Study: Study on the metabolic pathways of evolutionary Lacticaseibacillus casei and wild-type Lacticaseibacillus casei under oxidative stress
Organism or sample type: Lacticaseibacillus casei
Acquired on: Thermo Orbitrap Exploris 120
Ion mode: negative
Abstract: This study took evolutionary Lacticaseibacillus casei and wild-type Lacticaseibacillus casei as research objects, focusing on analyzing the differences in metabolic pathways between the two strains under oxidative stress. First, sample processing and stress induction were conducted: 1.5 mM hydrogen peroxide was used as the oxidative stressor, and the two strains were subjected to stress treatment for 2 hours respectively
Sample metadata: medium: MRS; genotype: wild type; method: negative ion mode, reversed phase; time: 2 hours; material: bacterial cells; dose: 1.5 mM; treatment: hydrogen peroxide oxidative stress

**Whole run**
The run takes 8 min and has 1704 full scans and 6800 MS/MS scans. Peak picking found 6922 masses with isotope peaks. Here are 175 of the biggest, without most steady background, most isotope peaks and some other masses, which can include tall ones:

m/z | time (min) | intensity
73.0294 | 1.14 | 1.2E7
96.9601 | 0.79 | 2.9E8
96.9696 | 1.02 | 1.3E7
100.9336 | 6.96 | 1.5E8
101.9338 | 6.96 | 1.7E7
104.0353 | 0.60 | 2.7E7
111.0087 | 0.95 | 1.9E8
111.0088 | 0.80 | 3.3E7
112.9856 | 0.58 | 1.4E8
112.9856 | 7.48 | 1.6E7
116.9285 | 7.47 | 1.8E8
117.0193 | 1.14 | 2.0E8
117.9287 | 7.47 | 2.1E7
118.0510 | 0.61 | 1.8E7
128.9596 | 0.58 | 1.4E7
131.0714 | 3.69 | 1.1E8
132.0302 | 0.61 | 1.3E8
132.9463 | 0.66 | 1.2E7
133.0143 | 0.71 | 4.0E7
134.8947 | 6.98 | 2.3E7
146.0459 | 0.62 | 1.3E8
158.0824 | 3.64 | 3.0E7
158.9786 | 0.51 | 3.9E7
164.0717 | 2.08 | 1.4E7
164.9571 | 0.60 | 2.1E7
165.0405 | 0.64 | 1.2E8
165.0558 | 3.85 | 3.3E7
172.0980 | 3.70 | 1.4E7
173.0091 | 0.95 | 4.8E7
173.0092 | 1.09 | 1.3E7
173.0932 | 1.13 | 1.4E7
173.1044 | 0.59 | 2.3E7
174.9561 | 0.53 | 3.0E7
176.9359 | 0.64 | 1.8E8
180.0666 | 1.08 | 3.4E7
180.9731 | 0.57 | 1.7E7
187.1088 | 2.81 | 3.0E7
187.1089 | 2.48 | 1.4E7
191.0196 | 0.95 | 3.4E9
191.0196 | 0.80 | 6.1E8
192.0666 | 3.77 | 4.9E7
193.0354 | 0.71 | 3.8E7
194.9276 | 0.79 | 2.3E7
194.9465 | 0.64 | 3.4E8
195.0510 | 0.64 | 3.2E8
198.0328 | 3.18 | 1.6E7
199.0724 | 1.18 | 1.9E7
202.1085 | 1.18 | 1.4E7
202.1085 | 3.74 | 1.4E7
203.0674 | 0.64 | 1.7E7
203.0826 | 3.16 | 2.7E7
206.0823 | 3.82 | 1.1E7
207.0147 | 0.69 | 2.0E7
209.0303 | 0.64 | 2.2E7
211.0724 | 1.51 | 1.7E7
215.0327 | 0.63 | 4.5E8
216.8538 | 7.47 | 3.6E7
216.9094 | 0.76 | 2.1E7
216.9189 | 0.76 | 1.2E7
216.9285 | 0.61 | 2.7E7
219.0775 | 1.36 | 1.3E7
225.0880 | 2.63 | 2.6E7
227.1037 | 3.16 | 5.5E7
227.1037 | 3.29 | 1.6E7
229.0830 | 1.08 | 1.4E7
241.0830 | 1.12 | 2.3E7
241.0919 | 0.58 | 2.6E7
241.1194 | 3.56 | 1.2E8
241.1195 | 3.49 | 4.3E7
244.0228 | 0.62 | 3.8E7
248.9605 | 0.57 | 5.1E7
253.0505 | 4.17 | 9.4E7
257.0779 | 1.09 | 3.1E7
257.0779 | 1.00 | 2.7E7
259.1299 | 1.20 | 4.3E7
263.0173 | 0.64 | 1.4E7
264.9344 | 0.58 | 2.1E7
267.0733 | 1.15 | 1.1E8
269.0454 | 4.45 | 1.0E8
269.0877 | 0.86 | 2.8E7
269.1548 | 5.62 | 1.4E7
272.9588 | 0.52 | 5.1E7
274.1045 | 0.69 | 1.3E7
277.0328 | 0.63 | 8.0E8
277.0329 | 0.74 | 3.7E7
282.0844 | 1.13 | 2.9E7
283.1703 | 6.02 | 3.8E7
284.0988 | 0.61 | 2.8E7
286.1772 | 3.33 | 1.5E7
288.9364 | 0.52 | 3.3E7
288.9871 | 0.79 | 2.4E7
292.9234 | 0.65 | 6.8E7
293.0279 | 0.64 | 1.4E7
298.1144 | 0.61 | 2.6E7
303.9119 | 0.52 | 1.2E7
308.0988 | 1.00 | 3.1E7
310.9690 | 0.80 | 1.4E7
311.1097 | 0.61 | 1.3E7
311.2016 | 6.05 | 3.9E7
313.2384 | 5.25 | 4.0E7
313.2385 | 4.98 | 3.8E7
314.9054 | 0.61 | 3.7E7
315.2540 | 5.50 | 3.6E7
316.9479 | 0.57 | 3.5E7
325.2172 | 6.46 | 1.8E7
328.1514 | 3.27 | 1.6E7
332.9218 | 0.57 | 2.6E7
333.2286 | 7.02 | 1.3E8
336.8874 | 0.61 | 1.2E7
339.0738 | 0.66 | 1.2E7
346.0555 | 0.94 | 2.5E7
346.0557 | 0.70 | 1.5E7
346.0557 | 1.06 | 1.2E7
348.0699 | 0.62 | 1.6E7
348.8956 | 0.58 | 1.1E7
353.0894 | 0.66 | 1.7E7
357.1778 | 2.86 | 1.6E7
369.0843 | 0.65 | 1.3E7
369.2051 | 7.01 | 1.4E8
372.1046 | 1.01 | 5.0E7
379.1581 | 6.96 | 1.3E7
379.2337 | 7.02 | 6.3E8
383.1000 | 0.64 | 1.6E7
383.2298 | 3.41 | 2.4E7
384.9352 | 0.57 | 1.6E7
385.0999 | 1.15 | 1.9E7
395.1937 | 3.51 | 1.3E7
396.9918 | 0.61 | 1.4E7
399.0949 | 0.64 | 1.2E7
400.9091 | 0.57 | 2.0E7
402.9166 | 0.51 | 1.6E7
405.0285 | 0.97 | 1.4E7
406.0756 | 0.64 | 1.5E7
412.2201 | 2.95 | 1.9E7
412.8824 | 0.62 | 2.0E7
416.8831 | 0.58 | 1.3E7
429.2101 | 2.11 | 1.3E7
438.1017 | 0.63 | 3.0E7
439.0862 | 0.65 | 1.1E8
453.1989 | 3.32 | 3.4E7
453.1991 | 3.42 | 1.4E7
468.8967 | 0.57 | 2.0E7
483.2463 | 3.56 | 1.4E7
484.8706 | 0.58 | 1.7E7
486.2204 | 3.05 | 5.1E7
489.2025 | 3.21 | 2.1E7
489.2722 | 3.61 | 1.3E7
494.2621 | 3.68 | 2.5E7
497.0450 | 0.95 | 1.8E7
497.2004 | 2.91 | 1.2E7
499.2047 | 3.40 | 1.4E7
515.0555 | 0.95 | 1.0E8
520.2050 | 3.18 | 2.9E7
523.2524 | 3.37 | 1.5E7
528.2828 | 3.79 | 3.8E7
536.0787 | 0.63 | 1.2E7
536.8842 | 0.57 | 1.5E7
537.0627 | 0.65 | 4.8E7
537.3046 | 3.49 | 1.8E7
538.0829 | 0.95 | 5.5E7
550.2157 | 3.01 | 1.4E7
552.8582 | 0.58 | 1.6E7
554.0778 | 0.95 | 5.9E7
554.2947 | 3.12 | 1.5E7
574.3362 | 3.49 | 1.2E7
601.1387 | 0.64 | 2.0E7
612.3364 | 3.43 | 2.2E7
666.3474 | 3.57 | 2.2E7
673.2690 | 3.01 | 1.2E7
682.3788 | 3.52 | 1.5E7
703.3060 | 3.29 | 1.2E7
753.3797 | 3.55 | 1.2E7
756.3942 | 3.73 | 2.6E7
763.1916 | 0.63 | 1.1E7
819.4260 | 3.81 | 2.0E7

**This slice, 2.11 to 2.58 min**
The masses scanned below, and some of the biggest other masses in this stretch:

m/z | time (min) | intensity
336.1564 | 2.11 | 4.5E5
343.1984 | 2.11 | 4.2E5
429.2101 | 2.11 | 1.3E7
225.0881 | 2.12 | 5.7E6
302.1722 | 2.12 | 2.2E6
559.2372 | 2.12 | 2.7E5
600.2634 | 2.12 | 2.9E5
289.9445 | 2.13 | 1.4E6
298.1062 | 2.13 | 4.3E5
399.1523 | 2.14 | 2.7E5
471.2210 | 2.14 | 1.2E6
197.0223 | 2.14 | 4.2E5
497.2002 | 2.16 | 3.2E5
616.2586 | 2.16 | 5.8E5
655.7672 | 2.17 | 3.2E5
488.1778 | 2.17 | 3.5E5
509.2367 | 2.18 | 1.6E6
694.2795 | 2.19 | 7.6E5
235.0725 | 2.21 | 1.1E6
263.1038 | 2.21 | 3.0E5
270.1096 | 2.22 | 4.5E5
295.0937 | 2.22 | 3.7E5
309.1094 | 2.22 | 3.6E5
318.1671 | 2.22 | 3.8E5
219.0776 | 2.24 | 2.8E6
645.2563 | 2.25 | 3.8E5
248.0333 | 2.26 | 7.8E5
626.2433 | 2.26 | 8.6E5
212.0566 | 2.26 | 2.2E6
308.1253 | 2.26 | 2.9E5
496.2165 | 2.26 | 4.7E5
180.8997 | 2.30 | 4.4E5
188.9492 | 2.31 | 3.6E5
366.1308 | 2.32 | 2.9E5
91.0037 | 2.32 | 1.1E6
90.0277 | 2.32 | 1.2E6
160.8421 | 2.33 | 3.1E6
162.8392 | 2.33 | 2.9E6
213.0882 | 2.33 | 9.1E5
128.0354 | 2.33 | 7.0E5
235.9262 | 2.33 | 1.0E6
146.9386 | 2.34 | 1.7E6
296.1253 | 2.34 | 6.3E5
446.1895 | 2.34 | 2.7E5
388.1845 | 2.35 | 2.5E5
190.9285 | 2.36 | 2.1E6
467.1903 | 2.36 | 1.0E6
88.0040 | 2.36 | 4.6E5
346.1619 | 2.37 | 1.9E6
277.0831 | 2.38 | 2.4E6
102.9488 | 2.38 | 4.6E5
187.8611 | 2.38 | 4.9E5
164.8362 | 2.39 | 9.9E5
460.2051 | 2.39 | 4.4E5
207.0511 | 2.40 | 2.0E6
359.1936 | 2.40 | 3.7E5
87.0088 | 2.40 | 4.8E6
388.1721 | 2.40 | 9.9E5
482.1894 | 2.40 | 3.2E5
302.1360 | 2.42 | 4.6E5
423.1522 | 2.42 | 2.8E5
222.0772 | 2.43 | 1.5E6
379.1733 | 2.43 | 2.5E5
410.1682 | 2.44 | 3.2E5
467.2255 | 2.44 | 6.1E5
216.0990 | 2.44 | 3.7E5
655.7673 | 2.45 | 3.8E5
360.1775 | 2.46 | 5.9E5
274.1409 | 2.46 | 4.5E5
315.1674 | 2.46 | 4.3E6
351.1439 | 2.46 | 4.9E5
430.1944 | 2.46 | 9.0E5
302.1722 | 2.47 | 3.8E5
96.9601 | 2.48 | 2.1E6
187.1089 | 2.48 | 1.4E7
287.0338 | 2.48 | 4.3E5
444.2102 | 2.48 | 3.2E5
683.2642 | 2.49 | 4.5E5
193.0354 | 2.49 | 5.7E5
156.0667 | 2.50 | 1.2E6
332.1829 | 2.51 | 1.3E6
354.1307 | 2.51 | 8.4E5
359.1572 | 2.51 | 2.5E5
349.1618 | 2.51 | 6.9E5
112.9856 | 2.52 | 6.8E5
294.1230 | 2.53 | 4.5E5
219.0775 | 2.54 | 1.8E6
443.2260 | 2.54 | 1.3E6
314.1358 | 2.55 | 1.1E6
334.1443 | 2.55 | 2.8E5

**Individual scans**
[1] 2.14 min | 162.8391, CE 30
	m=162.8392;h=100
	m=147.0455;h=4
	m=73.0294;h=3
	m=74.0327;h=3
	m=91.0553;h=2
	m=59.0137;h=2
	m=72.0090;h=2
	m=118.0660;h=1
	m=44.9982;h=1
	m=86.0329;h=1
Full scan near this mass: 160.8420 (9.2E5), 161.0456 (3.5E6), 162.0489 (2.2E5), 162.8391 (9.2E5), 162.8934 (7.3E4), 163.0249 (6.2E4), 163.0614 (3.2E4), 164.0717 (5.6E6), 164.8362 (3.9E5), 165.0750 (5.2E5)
No confident formula. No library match.

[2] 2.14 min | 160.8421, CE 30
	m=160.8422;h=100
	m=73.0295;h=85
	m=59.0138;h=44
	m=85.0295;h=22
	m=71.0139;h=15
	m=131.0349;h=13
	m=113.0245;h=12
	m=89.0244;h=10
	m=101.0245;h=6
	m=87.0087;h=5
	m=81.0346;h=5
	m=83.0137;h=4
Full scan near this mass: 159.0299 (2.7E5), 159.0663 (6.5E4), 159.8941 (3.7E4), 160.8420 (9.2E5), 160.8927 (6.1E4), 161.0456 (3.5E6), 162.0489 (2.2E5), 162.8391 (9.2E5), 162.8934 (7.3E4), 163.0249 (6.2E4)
No confident formula. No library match. The spectrum may be mixed.

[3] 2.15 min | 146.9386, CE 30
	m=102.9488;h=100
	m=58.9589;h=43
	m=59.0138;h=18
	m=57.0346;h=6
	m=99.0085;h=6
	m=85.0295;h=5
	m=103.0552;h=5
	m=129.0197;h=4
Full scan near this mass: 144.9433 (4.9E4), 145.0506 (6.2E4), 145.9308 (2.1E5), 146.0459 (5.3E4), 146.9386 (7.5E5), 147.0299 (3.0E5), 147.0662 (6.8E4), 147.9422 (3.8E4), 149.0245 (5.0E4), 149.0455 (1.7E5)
Reads as iron adduct ion (FeC2H3O4-). (p = 0.97)

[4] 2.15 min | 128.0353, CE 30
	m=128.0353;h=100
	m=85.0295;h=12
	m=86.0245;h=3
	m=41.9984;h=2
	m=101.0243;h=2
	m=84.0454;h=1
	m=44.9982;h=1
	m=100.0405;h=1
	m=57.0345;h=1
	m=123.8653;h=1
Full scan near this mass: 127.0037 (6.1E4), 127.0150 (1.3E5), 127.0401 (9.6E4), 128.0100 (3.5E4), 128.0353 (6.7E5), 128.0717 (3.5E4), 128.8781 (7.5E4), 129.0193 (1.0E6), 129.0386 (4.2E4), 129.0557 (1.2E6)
Ion formula C5H6NO3-; adduct and structure open. Possibly formed in the source. (p = 1.00).
Assigned peaks:
41.9984 CNO- (C4H6O2 lost)
44.9982 CHO2- (C4H5NO lost)
57.0345 C3H5O- (C2HNO2 lost)
84.0454 C4H6NO- (CO2 lost)
85.0295 C4H5O2- (HNCO lost)
86.0245 C3H4NO2- (C2H2O lost)
100.0405 C4H6NO2- (CO lost)
101.0243 C4H5O3- (HCN lost)
128.0353 precursor

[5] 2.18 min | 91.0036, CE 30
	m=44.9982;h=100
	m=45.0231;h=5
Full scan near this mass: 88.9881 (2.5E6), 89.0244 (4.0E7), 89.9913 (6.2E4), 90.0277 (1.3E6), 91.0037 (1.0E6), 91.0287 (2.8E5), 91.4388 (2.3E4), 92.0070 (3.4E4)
Ion formula C2H3O4-; adduct and structure open. This scan alone may not settle the call. (p = 0.95).
Assigned peaks:
44.9982 CHO2- (CH2O2 lost)

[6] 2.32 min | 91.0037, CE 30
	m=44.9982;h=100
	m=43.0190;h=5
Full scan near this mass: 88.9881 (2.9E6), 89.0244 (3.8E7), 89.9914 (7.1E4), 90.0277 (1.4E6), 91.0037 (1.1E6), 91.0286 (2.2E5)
Ion formula C2H3O4-; adduct and structure open. This scan alone may not settle the call. (p = 0.95).
Assigned peaks:
44.9982 CHO2- (CH2O2 lost)

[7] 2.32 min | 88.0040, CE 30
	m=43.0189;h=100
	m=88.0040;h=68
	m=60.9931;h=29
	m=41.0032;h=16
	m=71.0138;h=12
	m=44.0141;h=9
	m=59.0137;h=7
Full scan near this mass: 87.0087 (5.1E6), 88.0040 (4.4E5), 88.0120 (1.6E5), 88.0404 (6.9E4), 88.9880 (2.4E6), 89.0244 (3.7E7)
Losses from the precursor: HCN to 60.9931. Low-mass fragments fit 41.0032 C2HO-. No confident formula. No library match.

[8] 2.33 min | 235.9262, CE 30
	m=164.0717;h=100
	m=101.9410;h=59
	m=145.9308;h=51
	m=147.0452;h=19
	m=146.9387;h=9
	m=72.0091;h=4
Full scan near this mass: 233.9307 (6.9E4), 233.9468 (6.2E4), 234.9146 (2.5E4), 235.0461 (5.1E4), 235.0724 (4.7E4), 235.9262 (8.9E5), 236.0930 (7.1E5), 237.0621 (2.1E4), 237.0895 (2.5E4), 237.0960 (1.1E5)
Likely inorganic or metal-containing ion. (p = 0.80)

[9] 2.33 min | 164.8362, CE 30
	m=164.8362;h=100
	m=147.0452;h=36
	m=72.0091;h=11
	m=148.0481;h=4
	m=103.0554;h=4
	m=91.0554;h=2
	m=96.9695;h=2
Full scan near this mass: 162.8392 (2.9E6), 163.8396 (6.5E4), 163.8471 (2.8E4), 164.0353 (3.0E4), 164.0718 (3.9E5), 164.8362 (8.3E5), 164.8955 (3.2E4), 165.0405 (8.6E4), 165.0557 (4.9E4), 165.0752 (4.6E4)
No confident formula. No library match.

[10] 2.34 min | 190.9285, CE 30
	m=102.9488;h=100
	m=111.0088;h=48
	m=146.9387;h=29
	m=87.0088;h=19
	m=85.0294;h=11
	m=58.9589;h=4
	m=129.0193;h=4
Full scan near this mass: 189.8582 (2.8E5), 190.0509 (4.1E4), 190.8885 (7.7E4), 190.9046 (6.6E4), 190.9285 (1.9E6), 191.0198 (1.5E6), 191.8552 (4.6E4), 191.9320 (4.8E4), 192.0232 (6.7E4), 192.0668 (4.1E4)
Likely inorganic or metal-containing ion. (p = 0.80)

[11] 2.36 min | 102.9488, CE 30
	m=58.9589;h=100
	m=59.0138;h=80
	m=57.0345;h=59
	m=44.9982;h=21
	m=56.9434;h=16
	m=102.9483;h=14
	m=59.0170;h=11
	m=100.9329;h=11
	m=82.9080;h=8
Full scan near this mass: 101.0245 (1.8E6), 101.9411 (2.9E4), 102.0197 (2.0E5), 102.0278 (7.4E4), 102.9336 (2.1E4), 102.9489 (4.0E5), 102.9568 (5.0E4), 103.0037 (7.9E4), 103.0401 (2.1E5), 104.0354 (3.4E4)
Losses from the precursor: CO2 to 58.9589, CH2O2 to 56.9434. No confident formula. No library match.

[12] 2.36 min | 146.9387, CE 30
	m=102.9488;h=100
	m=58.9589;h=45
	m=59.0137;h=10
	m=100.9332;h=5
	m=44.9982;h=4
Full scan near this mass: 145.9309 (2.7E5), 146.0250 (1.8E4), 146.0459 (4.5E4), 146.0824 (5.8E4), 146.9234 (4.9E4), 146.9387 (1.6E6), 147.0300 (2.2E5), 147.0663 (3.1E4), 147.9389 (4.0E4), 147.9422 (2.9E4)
Reads as iron adduct ion (FeC2H3O4-). (p = 0.97)

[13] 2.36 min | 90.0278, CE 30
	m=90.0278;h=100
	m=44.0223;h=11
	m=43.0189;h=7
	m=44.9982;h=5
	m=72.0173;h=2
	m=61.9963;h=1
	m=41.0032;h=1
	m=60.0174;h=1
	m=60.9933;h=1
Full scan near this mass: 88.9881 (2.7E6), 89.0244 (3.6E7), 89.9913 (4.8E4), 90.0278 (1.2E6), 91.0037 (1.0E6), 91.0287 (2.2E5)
Ion formula C3H5O3-; adduct and structure open. What was isolated is the M+1 isotope of that ion.

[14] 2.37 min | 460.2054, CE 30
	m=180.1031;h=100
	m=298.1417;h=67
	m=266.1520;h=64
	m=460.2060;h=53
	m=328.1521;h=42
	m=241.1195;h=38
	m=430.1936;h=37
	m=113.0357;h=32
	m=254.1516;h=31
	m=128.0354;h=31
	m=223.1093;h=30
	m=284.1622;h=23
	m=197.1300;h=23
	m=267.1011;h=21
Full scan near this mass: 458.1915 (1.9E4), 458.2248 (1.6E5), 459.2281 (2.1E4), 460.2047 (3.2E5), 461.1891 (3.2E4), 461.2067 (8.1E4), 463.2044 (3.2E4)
Ion formula C18H30N5O9-; adduct and structure open. (p = 0.96). Likely class: Polypeptides. This scan alone may not settle the call.
Assigned peaks:
113.0357 C4H5N2O2-
128.0354 C5H6NO3-
180.1031 C10H14NO2-
197.1300 C10H17N2O2-
223.1093 C11H15N2O3-
241.1195 C11H17N2O4-
254.1516 C12H20N3O3-
266.1520 C15H22O4-•
267.1011 C15H13N3O2-•
284.1622 C13H22N3O4-
298.1417 C13H20N3O5-
328.1521 C14H22N3O6-
430.1936 C17H28N5O8- (CH2O lost)
460.2060 precursor

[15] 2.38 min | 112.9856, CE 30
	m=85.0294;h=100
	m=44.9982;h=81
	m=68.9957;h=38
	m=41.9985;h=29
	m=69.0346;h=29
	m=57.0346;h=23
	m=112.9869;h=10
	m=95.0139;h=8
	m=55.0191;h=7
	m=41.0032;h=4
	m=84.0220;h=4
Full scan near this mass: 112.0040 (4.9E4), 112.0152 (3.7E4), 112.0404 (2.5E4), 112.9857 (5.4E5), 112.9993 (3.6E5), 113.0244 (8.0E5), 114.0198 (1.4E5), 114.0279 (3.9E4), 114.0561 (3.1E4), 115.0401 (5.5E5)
Ion formula C2F3O2-; adduct and structure open. Some main peaks are unassigned, so the spectrum may be mixed. The spectrum may be mixed.

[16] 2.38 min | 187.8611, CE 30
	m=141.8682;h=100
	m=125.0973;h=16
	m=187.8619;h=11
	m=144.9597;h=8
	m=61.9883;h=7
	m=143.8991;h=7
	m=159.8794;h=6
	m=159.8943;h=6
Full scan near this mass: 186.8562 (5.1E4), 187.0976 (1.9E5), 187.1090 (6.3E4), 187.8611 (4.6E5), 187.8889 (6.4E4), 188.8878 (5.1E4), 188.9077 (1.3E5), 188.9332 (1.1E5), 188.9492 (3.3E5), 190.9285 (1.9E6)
Likely inorganic or metal-containing ion. (p = 0.80)

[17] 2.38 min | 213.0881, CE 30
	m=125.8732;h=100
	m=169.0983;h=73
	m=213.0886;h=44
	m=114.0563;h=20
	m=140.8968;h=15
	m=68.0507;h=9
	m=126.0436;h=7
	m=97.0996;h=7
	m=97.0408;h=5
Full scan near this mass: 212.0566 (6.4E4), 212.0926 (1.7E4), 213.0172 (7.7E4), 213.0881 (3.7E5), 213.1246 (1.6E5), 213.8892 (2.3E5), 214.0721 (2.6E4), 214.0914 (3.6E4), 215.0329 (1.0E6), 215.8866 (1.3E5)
Tentative composition C9H13N2O4-.

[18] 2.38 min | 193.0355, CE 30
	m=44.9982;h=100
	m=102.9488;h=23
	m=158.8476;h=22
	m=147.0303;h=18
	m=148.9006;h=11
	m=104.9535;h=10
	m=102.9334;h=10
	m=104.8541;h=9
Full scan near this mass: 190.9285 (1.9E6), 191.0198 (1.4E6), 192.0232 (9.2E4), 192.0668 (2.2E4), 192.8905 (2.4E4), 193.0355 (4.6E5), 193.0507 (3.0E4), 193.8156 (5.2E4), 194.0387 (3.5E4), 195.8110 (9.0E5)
Ion formula C6H9O7-; adduct and structure open. (p = 1.00).
Assigned peaks:
44.9982 CHO2-
147.0303 C5H7O5- (CH2O2 lost)

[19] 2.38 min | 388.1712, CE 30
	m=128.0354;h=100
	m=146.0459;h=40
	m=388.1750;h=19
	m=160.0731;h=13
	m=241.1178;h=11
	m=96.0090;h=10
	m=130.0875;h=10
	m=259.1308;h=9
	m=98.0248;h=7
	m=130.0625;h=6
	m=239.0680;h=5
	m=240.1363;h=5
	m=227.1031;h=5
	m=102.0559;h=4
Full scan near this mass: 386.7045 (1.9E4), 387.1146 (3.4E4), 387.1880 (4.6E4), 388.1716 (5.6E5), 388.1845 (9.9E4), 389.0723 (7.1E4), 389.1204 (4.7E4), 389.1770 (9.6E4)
C16H26N3O8-; most likely C16H27N3O8 as [M-H]-. No structure assigned. (p = 0.98).
Assigned peaks:
96.0090 C4H2NO2-
98.0248 C4H4NO2-
102.0559 C4H8NO2-
128.0354 C5H6NO3-
130.0625 C4H8N3O2-
130.0875 C6H12NO2-
146.0459 C5H8NO4-
160.0731 C5H10N3O3-
227.1031 C10H15N2O4-
239.0680 C10H11N2O5-
259.1308 C11H19N2O5-
388.1750 precursor

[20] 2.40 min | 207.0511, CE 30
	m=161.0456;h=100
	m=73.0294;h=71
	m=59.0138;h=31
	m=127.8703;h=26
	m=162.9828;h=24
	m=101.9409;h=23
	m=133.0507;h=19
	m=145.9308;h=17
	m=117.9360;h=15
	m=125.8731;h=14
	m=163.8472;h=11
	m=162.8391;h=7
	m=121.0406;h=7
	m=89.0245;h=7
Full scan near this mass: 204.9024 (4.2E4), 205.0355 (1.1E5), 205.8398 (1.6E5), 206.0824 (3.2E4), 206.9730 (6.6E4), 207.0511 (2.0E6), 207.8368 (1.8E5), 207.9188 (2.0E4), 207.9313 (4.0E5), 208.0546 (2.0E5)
Ion formula C7H11O7-; adduct and structure open. (p = 1.00).
Assigned peaks:
59.0138 C2H3O2-
73.0294 C3H5O2-
89.0245 C3H5O3-
133.0507 C5H9O4- (C2H2O3 lost)
161.0456 C6H9O5- (CH2O2 lost)

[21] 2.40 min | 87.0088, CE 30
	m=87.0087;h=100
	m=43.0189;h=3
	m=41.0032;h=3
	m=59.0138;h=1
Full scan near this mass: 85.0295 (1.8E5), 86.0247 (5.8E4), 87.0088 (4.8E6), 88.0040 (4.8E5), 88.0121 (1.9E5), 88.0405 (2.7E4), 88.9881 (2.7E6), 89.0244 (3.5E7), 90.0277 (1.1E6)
Ion formula C3H3O3-; adduct and structure open. (p = 1.00).
Assigned peaks:
41.0032 C2HO- (CH2O2 lost)
43.0189 C2H3O- (CO2 lost)
59.0138 C2H3O2- (CO lost)
87.0087 precursor

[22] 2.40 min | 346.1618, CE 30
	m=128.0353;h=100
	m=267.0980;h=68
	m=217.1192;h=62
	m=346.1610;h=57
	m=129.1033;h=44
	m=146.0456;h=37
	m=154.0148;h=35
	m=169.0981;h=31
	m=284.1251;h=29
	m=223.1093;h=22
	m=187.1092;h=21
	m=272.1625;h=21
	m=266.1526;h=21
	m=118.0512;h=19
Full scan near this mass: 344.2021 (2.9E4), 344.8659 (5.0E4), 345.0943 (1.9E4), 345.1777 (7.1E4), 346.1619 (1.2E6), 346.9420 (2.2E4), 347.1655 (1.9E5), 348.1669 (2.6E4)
C14H24N3O7-; most likely C14H25N3O7 as [M-H]-. No structure assigned. (p = 0.98). Likely class: Polypeptides.
Assigned peaks:
118.0512 C4H8NO3-
128.0353 C5H6NO3-
129.1033 C6H13N2O-
146.0456 C5H8NO4-
154.0148 C6H4NO4-
169.0981 C8H13N2O2-
187.1092 C8H15N2O3-
217.1192 C9H17N2O4-
223.1093 C11H15N2O3-
267.0980 C12H15N2O5-
284.1251 C12H18N3O5- (C2H6O2 lost)
346.1610 precursor

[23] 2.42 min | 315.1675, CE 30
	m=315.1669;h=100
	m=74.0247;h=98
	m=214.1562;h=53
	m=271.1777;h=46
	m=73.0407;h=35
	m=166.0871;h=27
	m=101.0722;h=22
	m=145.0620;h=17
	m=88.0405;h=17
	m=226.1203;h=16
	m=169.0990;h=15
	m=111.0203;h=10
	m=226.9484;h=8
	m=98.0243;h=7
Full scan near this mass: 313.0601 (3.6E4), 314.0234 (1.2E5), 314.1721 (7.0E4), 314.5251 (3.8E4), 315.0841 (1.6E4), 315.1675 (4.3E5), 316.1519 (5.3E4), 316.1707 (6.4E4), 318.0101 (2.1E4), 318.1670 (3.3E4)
C13H23N4O5-; most likely C13H24N4O5 as [M-H]-. No structure assigned. (p = 0.98). Likely class: Polypeptides.
Assigned peaks:
73.0407 C2H5N2O-
74.0247 C2H4NO2-
88.0405 C3H6NO2-
98.0243 C4H4NO2-
101.0722 C4H9N2O-
111.0203 C4H3N2O2-
145.0620 C5H9N2O3-
166.0871 C9H12NO2-
169.0990 C8H13N2O2-
214.1562 C10H20N3O2-
226.1203 C10H16N3O3- (C3H7NO2 lost)
271.1777 C12H23N4O3- (CO2 lost)
315.1669 precursor

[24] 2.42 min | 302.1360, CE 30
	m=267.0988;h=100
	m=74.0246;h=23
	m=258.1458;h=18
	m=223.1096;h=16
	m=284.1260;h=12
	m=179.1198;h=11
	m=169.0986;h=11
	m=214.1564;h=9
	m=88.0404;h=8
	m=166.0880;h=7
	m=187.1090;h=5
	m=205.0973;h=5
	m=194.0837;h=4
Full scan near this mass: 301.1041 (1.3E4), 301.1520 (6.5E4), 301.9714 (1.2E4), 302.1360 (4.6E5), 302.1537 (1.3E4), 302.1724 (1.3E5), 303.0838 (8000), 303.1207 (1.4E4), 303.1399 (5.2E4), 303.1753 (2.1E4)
C12H20N3O6-; most likely C12H21N3O6 as [M-H]-. No structure assigned. (p = 1.00). Likely class: Polypeptides.
Possible structures for C12H21N3O6 [M-H]- (probability):
Asp-Leu-Gly, CC(C)CC(NC(=O)C(N)CC(=O)O)C(=O)NCC(=O)O: 16%
Asp-Ile-Gly, CCC(C)C(NC(=O)C(N)CC(=O)O)C(=O)NCC(=O)O: 7%
something else: 77%
Assigned peaks:
74.0246 C2H4NO2-
88.0404 C3H6NO2-
166.0880 C9H12NO2-
169.0986 C8H13N2O2-
179.1198 C10H15N2O-
187.1090 C8H15N2O3-
205.0973 C11H13N2O2-
214.1564 C10H20N3O2- (C2O4 lost)
223.1096 C11H15N2O3- (CH5NO3 lost)
258.1458 C11H20N3O4- (CO2 lost)
267.0988 C12H15N2O5- (H2O + NH3 lost)
284.1260 C12H18N3O5- (H2O lost)

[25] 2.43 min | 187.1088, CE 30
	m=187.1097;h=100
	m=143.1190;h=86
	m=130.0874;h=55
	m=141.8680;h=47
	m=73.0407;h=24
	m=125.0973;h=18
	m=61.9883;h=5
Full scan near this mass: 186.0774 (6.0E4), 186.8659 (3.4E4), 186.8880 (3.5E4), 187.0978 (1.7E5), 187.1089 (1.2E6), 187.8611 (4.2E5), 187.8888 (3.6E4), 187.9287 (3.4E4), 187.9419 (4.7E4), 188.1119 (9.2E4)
Ion formula C8H15N2O3-; adduct and structure open. (p = 1.00). Likely class: Carboxylic acids and derivatives. Possibly formed in the source.
Assigned peaks:
73.0407 C2H5N2O-
130.0874 C6H12NO2- (C2H3NO lost)
143.1190 C7H15N2O- (CO2 lost)
187.1097 precursor

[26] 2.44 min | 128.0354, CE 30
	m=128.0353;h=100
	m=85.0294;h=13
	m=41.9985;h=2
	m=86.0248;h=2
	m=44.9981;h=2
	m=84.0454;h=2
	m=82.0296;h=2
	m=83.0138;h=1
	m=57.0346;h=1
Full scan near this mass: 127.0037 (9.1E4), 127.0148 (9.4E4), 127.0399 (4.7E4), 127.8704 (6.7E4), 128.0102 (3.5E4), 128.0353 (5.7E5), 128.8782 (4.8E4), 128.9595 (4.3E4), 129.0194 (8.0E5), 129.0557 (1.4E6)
Ion formula C5H6NO3-; adduct and structure open. Possibly formed in the source. (p = 1.00).
Assigned peaks:
41.9985 CNO- (C4H6O2 lost)
44.9981 CHO2- (C4H5NO lost)
57.0346 C3H5O- (C2HNO2 lost)
82.0296 C4H4NO- (CH2O2 lost)
83.0138 C4H3O2- (CH3NO lost)
84.0454 C4H6NO- (CO2 lost)
85.0294 C4H5O2- (HNCO lost)
86.0248 C3H4NO2- (C2H2O lost)
128.0353 precursor

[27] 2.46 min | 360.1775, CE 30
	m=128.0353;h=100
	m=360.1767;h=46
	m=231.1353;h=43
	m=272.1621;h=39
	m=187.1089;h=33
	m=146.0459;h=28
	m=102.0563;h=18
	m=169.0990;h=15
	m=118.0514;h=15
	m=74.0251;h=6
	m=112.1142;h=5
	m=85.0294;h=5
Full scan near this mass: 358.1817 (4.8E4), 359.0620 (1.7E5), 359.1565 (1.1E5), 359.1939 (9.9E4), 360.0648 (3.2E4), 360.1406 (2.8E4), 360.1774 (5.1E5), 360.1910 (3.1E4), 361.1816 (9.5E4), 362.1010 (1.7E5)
Ion formula C15H26N3O7-; adduct and structure open. (p = 1.00). Likely class: Polypeptides.
Assigned peaks:
74.0251 C2H4NO2-
85.0294 C4H5O2-
102.0563 C4H8NO2-
118.0514 C4H8NO3-
128.0353 C5H6NO3-
146.0459 C5H8NO4-
169.0990 C8H13N2O2-
187.1089 C8H15N2O3-
231.1353 C10H19N2O4-
272.1621 C12H22N3O4- (C3H4O3 lost)
360.1767 precursor

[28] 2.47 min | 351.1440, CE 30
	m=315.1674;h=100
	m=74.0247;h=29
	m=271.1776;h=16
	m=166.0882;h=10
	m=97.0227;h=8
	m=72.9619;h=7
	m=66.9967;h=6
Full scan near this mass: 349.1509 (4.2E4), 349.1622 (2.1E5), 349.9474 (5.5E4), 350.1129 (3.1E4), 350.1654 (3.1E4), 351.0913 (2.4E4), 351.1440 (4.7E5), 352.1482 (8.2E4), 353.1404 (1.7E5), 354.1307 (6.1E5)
Comes out with scan 23, and together they fit one molecule, C13H24N4O5, as [M-H]- there and [M+Cl]- here. The ion is then C13H24ClN4O5-.
Assigned peaks:
74.0247 C2H4NO2-
166.0882 C9H12NO2-
271.1776 C12H23N4O3- (CHClO2 lost)
315.1674 C13H23N4O5- (HCl lost)

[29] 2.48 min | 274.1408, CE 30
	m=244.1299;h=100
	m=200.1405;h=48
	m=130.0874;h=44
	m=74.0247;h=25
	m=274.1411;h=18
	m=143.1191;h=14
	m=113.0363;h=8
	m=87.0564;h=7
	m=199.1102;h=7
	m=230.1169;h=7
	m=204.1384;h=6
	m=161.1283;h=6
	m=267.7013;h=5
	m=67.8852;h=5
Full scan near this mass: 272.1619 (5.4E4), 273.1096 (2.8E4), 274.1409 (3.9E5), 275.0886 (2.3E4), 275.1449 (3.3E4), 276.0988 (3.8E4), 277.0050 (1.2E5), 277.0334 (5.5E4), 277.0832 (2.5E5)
Ion formula C11H20N3O5-; adduct and structure open. (p = 1.00). Likely class: Carboxylic acids and derivatives.
Assigned peaks:
74.0247 C2H4NO2-
87.0564 C3H7N2O-
113.0363 C4H5N2O2-
130.0874 C6H12NO2-
143.1191 C7H15N2O-
200.1405 C9H18N3O2- (C2H2O3 lost)
244.1299 C10H18N3O4- (CH2O lost)
274.1411 precursor

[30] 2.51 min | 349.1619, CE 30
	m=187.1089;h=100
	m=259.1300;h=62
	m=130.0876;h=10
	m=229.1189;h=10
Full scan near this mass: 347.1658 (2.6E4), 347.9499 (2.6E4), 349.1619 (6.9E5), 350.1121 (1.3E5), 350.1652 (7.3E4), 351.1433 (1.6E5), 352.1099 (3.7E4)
Ion formula C14H25N2O8-; adduct and structure open. (p = 1.00). Likely class: Carboxylic acids and derivatives.
Assigned peaks:
130.0876 C6H12NO2-
187.1089 C8H15N2O3-
229.1189 C10H17N2O4-
259.1300 C11H19N2O5- (C3H6O3 lost)

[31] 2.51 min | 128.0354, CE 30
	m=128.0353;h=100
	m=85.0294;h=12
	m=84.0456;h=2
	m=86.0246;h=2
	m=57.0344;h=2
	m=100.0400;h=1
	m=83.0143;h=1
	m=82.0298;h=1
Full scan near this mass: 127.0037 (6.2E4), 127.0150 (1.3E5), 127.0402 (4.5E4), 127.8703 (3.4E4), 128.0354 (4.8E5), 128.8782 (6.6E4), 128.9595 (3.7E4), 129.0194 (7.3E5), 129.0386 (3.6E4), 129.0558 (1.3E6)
Ion formula C5H6NO3-; adduct and structure open. Possibly formed in the source. (p = 1.00).
Assigned peaks:
57.0344 C3H5O- (C2HNO2 lost)
82.0298 C4H4NO- (CH2O2 lost)
83.0143 C4H3O2- (CH3NO lost)
84.0456 C4H6NO- (CO2 lost)
85.0294 C4H5O2- (HNCO lost)
86.0246 C3H4NO2- (C2H2O lost)
100.0400 C4H6NO2- (CO lost)
128.0353 precursor

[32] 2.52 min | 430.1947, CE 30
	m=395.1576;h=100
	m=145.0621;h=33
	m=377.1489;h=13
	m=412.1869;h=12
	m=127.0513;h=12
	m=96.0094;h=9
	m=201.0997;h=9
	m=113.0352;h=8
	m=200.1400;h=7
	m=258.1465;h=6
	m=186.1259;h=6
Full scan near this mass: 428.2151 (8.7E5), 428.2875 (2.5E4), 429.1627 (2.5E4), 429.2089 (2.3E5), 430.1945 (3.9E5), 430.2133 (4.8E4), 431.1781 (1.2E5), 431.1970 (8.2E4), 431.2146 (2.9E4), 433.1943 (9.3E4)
Ion formula C17H28N5O8-; adduct and structure open. (p = 0.99). Likely class: Polypeptides.
Assigned peaks:
96.0094 C4H2NO2-
113.0352 C4H5N2O2-
127.0513 C5H7N2O2-
145.0621 C5H9N2O3-
200.1400 C9H18N3O2-
201.0997 C7H13N4O3-
258.1465 C11H20N3O4-
395.1576 C17H23N4O7- (H2O + NH3 lost)

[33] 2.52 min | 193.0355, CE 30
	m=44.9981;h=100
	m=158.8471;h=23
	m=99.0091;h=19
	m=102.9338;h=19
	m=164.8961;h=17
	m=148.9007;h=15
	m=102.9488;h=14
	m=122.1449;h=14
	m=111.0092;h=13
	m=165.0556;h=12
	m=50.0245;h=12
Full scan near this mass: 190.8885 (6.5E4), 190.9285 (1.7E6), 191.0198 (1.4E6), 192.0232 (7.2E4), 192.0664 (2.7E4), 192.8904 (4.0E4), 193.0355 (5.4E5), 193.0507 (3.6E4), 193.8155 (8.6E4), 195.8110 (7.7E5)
Ion formula C6H9O7-; adduct and structure open. (p = 1.00).
Assigned peaks:
44.9981 CHO2-
99.0091 C4H3O3- (C2H6O4 lost)
111.0092 C5H3O3-

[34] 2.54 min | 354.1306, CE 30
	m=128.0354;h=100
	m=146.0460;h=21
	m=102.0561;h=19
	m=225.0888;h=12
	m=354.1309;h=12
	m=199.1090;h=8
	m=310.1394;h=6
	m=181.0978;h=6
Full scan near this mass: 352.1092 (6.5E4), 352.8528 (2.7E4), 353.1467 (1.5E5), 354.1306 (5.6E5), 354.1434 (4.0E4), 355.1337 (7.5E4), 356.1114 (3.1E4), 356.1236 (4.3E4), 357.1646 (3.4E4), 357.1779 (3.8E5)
C15H20N3O7-; most likely C15H21N3O7 as [M-H]-. No structure assigned. (p = 1.00).
Possible structures for C15H21N3O7 [M-H]- (probability):
O=C(O)CCC(NC(=O)C1CCCN1C(=O)C1CCC(=O)N1)C(=O)O (in silico): 23%
something else: 77%
Assigned peaks:
102.0561 C4H8NO2-
128.0354 C5H6NO3-
146.0460 C5H8NO4-
181.0978 C9H13N2O2-
199.1090 C9H15N2O3-
225.0888 C10H13N2O4-
354.1309 precursor

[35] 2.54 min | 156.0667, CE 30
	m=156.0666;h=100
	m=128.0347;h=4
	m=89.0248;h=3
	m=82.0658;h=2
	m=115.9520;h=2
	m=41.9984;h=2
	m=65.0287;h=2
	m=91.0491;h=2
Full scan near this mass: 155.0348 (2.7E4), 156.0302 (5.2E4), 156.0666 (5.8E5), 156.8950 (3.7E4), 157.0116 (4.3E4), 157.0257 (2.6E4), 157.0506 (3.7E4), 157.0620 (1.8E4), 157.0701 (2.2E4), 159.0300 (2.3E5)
C7H10NO3-; most likely C7H11NO3 as [M-H]-. No structure assigned. (p = 0.95).
Possible structures for C7H11NO3 [M-H]- (probability):
Ethadione, CCN1C(=O)OC(C)(C)C1=O: 19%
something else: 81%
Assigned peaks:
41.9984 CNO-
82.0658 C5H8N- (C2H2O3 lost)
89.0248 C3H5O3- (C4H5N lost)
128.0347 C5H6NO3- (C2H4 lost)
156.0666 precursor

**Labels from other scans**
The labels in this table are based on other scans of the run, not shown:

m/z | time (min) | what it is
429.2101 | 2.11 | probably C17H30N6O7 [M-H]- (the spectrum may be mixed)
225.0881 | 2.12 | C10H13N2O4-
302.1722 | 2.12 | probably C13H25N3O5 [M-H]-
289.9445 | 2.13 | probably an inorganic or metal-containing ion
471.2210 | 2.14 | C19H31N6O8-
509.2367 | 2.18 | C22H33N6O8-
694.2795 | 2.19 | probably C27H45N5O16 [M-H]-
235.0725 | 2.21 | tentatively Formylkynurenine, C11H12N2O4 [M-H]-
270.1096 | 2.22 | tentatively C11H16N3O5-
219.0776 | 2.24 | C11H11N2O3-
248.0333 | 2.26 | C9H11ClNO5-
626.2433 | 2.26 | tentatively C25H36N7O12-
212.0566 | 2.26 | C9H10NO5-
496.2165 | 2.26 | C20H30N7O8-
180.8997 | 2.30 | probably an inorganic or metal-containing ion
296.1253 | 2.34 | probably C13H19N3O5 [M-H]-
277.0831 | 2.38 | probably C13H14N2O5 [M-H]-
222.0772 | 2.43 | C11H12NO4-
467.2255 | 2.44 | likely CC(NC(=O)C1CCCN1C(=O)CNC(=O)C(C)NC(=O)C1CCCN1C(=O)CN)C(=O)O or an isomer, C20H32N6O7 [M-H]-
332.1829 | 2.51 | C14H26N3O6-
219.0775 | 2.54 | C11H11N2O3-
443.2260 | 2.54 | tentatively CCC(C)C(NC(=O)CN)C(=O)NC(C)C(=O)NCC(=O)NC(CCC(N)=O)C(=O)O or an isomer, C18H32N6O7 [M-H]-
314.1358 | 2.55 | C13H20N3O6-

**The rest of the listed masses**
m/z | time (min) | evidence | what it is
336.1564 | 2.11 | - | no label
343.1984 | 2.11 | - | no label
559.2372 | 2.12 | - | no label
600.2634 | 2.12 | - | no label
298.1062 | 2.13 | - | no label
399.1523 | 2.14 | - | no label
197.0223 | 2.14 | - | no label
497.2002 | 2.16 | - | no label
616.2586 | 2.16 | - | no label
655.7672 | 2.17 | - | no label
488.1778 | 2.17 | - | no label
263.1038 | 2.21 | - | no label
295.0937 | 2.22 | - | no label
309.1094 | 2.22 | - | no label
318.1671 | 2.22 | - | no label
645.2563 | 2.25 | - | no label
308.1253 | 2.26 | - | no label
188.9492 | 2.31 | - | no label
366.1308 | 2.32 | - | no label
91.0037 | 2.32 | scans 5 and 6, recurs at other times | probably C2H3O4- (perhaps background, or a peak's tail)
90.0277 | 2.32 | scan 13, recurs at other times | perhaps an isotope peak of C3H5O3- (perhaps background, or a peak's tail)
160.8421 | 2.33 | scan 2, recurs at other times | no label (perhaps background, or a peak's tail)
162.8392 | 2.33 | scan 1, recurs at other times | no label (perhaps background, or a peak's tail)
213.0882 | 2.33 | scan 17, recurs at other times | tentatively C9H13N2O4- (perhaps background, or a peak's tail)
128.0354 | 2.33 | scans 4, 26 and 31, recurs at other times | C5H6NO3- (perhaps background, or a peak's tail)
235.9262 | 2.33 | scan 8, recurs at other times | probably an inorganic or metal-containing ion (perhaps background, or a peak's tail)
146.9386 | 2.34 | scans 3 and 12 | probably an iron adduct ion
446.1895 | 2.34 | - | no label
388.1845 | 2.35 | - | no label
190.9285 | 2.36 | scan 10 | probably an inorganic or metal-containing ion
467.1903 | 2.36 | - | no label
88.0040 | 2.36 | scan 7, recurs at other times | no label (perhaps background, or a peak's tail)
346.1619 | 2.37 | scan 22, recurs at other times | probably C14H25N3O7 [M-H]- (perhaps background, or a peak's tail)
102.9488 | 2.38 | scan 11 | no label
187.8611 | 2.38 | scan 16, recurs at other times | probably an inorganic or metal-containing ion (perhaps background, or a peak's tail)
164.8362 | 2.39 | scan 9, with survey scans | probably an isotope peak of 162.8392
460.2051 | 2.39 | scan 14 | probably C18H30N5O9-
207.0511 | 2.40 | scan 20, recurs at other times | C7H11O7- (perhaps background, or a peak's tail)
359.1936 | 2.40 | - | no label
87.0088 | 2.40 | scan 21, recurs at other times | C3H3O3- (perhaps background, or a peak's tail)
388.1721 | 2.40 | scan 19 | probably C16H27N3O8 [M-H]-
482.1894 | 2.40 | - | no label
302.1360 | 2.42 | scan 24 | probably C12H21N3O6 [M-H]-
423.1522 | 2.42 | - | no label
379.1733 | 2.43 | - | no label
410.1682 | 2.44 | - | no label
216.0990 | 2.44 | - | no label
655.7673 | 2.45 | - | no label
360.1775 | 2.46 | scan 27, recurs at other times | C15H26N3O7- (perhaps background, or a peak's tail)
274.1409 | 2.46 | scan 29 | C11H20N3O5-
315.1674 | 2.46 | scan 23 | probably C13H24N4O5 [M-H]-
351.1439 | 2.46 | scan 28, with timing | probably [M+Cl]- of the molecule that gives 315.1674 (C13H24N4O5)
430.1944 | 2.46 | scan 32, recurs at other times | C17H28N5O8- (perhaps background, or a peak's tail)
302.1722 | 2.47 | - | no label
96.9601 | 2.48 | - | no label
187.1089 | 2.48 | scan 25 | C8H15N2O3-
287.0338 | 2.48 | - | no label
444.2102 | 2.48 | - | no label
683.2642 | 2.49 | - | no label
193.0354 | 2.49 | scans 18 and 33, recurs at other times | C6H9O7- (perhaps background, or a peak's tail)
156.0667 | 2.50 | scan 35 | probably C7H11NO3 [M-H]-
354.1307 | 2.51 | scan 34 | probably C15H21N3O7 [M-H]-
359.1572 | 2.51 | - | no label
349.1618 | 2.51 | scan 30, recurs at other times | C14H25N2O8- (perhaps background, or a peak's tail)
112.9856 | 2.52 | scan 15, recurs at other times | probably C2F3O2- (the spectrum may be mixed) (perhaps background, or a peak's tail)
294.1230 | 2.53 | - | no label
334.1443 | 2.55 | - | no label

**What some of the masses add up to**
- At 2.46 min, 2 masses probably come from one molecule, C13H24N4O5: 315.1674 [M-H]- and 351.1439 [M+Cl]-.